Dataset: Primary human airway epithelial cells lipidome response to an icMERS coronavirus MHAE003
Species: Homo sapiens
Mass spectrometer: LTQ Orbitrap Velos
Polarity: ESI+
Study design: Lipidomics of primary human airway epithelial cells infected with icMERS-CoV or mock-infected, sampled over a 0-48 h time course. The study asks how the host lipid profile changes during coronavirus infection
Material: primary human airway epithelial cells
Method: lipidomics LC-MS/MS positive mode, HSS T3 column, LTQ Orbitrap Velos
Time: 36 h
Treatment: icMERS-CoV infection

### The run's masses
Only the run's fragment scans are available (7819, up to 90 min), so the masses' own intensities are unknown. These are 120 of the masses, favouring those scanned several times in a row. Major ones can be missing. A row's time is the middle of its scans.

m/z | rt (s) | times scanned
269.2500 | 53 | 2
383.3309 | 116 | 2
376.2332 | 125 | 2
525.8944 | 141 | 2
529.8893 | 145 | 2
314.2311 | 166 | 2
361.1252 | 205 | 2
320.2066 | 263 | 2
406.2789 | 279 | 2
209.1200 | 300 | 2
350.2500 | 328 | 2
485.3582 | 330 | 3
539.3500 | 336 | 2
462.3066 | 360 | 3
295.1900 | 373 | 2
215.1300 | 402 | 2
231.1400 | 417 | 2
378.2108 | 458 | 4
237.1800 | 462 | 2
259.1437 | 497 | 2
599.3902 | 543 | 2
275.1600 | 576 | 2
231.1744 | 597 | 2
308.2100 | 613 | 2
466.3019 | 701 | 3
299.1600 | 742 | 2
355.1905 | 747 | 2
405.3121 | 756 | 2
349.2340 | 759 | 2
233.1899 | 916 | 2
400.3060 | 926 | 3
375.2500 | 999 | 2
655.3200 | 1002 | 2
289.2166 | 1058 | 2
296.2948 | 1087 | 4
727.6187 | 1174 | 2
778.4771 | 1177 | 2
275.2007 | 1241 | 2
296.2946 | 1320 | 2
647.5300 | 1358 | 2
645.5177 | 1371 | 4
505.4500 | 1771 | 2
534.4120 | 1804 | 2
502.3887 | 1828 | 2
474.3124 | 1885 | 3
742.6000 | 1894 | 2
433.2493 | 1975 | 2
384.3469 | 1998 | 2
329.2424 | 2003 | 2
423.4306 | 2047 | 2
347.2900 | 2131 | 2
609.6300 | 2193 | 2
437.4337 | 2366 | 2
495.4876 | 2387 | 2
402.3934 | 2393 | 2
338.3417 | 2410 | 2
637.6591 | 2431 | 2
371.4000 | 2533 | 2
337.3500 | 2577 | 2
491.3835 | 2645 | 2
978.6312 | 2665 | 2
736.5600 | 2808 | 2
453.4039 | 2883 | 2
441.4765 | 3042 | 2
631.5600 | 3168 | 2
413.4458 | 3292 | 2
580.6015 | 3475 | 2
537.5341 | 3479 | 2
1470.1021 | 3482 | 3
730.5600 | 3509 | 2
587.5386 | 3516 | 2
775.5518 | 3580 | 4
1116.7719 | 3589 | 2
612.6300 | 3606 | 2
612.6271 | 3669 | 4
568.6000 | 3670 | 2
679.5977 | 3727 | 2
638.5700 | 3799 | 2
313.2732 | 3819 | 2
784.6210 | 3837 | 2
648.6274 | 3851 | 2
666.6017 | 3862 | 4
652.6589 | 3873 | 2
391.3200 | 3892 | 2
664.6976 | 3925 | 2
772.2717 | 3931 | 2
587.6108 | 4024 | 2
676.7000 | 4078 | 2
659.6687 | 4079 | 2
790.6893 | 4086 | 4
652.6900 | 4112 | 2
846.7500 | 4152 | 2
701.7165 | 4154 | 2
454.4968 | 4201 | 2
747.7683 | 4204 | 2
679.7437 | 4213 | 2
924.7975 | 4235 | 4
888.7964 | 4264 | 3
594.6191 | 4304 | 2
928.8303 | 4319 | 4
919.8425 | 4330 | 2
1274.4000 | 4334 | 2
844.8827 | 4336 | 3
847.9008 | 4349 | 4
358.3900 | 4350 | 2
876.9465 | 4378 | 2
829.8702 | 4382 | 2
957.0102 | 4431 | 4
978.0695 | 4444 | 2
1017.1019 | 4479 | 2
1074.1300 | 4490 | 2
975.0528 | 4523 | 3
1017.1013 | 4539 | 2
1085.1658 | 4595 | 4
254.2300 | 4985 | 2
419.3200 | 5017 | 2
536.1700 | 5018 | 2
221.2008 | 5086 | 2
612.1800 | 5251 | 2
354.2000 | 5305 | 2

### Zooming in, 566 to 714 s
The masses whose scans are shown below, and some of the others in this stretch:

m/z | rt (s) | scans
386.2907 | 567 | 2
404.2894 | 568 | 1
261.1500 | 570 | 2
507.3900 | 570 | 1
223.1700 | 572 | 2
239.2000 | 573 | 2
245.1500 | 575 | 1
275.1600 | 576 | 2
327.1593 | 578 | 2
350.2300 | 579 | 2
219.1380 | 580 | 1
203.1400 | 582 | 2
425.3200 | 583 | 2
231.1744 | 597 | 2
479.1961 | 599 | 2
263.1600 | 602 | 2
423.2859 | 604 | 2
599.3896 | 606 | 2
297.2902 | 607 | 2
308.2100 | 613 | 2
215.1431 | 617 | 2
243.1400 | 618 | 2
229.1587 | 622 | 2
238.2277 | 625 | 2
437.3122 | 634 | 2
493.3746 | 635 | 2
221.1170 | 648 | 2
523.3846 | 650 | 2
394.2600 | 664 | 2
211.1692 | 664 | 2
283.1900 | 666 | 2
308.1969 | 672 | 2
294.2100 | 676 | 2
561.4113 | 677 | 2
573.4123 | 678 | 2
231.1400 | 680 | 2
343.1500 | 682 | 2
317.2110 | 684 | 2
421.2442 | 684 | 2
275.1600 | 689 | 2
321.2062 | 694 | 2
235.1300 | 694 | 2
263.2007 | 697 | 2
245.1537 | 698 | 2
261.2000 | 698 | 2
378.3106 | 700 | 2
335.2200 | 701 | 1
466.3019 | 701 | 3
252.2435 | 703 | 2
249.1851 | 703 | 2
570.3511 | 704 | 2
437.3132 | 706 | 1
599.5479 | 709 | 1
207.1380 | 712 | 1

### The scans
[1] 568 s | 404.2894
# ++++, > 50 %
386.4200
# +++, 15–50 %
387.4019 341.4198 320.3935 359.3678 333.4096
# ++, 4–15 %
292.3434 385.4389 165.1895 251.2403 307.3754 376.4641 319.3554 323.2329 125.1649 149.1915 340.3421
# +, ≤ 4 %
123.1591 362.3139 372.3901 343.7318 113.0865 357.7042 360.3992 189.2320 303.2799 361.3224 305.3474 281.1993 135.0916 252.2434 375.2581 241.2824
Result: Best ion formula, uncertain: C23H38N3O3+. A better scan would help confirm this.

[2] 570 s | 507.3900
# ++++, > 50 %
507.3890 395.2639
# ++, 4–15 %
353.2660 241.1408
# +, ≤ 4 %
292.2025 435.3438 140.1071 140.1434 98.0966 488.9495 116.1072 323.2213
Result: Ranked ion formulas (unconfirmed): C28H51N4O4+, score 0.14.

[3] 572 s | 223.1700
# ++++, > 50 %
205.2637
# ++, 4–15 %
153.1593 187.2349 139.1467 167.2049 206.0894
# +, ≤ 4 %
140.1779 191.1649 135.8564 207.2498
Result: Ion formula C14H23O2+; adduct and structure open. A better scan would help confirm this. Some main peaks are unassigned, so the spectrum may be mixed.

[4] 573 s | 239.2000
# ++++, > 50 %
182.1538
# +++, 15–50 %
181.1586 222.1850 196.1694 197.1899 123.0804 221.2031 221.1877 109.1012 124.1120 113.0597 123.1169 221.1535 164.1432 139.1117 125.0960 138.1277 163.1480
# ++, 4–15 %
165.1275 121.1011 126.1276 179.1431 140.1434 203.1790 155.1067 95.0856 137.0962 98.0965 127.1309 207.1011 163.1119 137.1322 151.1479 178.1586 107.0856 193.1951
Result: Ion C15H27O2+, likely [M+H]+ of C15H26O2; structure open.

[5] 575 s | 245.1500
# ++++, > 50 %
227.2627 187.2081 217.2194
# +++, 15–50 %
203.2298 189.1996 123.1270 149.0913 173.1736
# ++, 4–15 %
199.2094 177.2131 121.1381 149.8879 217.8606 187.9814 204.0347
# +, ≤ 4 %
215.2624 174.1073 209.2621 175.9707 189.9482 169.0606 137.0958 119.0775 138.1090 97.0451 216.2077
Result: Ion formula C14H22NaO2+; adduct and structure open. Another ion of the same compound would help confirm this. Some main peaks are unassigned, so the spectrum may be mixed.

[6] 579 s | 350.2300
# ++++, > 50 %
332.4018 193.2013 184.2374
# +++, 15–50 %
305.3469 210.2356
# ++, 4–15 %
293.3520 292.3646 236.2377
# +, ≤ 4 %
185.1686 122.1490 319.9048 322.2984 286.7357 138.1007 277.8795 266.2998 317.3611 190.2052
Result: Best ion formula, uncertain: C20H32NO4+. A better scan would help confirm this. Some main peaks are unassigned, so the spectrum may be mixed.

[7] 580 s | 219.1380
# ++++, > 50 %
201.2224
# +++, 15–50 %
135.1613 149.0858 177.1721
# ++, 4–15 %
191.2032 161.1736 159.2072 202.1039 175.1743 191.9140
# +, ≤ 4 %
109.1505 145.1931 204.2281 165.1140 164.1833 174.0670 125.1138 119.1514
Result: Ion formula C14H19O2+; adduct and structure open. A better scan would help confirm this. Some main peaks are unassigned, so the spectrum may be mixed.

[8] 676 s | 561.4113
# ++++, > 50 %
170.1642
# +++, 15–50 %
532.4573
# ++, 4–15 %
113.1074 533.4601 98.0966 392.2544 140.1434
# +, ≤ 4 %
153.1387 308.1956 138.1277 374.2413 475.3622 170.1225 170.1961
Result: Fragments with one fitting formula: 170.1642 C9H20N3+, 113.1074 C6H13N2+, 98.0966 C6H12N+.

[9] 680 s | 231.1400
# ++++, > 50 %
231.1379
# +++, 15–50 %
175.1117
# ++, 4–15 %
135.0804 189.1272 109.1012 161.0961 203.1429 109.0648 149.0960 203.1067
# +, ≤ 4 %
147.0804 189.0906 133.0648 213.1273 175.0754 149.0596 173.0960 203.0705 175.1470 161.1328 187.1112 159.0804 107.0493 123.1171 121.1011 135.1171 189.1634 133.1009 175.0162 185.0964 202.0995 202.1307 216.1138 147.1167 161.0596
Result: Fragments with one fitting formula: 161.1328 C12H17+, 109.1012 C8H13+.

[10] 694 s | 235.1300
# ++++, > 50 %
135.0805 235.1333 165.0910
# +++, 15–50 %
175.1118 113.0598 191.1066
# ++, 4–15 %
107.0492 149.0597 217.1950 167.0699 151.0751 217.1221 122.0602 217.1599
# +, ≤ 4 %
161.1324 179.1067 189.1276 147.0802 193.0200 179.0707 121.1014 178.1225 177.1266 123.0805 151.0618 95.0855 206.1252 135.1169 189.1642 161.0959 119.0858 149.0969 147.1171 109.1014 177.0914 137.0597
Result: Ion C14H19O3+, likely [M+H]+ of C14H18O3; structure open.
Annotated peaks:
107.0492 = C7H7O+
113.0598 = C6H9O2+
135.0805 = C9H11O+
149.0597 = C9H9O2+ loss of C5H10O
151.0751 = C9H11O2+ loss of C5H8O
165.0910 = C10H13O2+ loss of C4H6O
167.0699 = C9H11O3+ loss of C5H8
175.1118 = C12H15O+ loss of C2H4O2
191.1066 = C12H15O2+ loss of C2H4O
217.1221 = C14H17O2+ loss of H2O
235.1333 = precursor

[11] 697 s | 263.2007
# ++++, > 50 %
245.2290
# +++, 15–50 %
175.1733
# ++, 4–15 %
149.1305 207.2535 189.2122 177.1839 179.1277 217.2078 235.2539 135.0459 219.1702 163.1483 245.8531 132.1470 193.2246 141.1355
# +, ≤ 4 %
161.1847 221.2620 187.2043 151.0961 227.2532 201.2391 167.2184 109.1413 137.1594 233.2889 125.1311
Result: Best ion formula, uncertain: C17H27O2+. A better scan would help confirm this. Some main peaks are unassigned, so the spectrum may be mixed.

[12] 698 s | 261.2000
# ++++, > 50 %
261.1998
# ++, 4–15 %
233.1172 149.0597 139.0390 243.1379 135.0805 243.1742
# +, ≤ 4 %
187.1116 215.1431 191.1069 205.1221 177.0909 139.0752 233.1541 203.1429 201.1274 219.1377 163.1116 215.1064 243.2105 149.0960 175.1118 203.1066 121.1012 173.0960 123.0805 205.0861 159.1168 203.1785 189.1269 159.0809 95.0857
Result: Unknown.

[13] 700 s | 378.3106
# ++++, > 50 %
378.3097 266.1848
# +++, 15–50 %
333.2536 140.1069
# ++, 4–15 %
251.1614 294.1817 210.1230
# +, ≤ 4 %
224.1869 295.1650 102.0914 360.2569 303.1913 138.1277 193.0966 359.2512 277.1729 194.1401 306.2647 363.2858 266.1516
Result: Losses from the precursor: C2H7N to 333.2536. Ranked ion formulas (unconfirmed): C22H40N3O2+, score 0.65. The first would be C22H39N3O2 as [M+H]+. If C22H40N3O2+: assigned product ions: 333.2536 C20H33N2O2+, 266.1848 C14H24N3O2+, 210.1230 C10H16N3O2+, 140.1069 C8H14NO+.

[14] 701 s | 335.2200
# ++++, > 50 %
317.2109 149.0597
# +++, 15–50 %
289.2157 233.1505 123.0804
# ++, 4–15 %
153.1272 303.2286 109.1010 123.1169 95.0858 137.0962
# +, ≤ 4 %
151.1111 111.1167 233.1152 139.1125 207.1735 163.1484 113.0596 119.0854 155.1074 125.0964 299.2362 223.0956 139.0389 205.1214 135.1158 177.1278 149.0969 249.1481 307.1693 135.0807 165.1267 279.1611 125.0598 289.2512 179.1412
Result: Ion C20H31O4+, likely [M+H]+ of C20H30O4; structure open.
Annotated peaks:
95.0858 = C7H11+
109.1010 = C8H13+
123.0804 = C8H11O+
123.1169 = C9H15+
137.0962 = C9H13O+
149.0597 = C9H9O2+
153.1272 = C10H17O+
289.2157 = C19H29O2+ loss of CH2O2
317.2109 = C20H29O3+ loss of H2O

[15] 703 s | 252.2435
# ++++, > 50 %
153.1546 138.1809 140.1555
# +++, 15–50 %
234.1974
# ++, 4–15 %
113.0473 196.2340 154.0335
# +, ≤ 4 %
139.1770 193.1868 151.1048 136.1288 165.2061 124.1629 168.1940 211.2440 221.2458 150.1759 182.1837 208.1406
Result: Ion formula C15H30N3+; adduct and structure open. A better scan would help confirm this. Some main peaks are unassigned, so the spectrum may be mixed.

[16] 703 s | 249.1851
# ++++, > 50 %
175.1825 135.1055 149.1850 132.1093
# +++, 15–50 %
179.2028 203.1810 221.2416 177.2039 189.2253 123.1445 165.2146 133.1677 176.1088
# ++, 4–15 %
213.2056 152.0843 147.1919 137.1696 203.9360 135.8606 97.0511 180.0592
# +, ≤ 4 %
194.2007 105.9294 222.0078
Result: Ion formula C16H25O2+; adduct and structure open. A better scan would help confirm this. Some main peaks are unassigned, so the spectrum may be mixed.

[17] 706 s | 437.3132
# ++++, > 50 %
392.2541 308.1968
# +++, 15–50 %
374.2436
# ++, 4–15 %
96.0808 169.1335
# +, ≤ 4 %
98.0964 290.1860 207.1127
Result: Best ion formula, uncertain: C23H41N4O4+.
Annotated peaks:
96.0808 = C6H10N+
169.1335 = C9H17N2O+
308.1968 = C16H26N3O3+
374.2436 = C21H32N3O3+
392.2541 = C21H34N3O4+ loss of C2H7N

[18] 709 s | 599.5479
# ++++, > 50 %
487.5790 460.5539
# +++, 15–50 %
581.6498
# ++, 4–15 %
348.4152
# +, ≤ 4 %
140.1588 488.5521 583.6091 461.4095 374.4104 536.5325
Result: Best ion formula, uncertain: C35H67N8+. A better scan would help confirm this. Some main peaks are unassigned, so the spectrum may be mixed.

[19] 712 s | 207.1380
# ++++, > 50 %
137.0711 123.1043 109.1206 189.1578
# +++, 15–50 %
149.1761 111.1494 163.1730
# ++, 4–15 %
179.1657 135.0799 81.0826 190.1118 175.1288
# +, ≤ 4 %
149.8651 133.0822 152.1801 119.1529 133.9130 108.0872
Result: Best ion formula, uncertain: C13H19O2+. A better scan would help confirm this. Some main peaks are unassigned, so the spectrum may be mixed.

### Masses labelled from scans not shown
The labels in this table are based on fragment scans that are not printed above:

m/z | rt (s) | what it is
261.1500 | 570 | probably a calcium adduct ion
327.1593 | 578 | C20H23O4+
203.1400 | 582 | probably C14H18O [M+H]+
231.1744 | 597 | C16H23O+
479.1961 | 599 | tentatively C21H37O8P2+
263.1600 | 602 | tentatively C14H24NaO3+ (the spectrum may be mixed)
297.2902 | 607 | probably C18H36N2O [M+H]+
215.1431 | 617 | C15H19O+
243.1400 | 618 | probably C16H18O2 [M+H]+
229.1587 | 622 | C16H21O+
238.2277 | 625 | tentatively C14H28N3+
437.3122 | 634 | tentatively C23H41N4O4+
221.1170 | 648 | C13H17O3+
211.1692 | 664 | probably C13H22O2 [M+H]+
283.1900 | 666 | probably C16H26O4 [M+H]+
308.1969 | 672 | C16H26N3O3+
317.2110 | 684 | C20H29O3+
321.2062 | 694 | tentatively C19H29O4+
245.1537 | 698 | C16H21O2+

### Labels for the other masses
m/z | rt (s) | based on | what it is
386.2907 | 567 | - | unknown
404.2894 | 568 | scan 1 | tentatively C23H38N3O3+
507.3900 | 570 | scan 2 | unknown
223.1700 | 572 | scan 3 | probably C14H23O2+ (the spectrum may be mixed)
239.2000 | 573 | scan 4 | probably C15H26O2 [M+H]+
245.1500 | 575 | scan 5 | probably C14H22NaO2+ (the spectrum may be mixed)
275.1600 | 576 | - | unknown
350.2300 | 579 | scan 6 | tentatively C20H32NO4+ (the spectrum may be mixed)
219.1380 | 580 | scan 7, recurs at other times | probably C14H19O2+ (the spectrum may be mixed) (perhaps background, or a peak's tail)
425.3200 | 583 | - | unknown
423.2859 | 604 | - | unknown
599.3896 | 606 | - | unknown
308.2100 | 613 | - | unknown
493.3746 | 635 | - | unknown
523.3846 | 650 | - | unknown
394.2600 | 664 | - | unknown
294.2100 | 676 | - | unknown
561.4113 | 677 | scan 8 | unknown
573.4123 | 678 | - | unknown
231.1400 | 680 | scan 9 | unknown
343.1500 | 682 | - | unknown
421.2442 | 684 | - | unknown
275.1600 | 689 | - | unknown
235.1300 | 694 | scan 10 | probably C14H18O3 [M+H]+
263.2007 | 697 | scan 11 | tentatively C17H27O2+ (the spectrum may be mixed)
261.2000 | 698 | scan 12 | unknown
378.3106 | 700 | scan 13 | unknown
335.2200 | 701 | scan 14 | probably C20H30O4 [M+H]+
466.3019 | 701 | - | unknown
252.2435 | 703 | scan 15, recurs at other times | probably C15H30N3+ (the spectrum may be mixed) (perhaps background, or a peak's tail)
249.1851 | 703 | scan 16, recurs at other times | probably C16H25O2+ (the spectrum may be mixed) (perhaps background, or a peak's tail)
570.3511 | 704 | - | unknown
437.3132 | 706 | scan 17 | tentatively C23H41N4O4+
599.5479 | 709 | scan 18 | tentatively C35H67N8+ (the spectrum may be mixed)
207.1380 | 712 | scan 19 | tentatively C13H19O2+ (the spectrum may be mixed)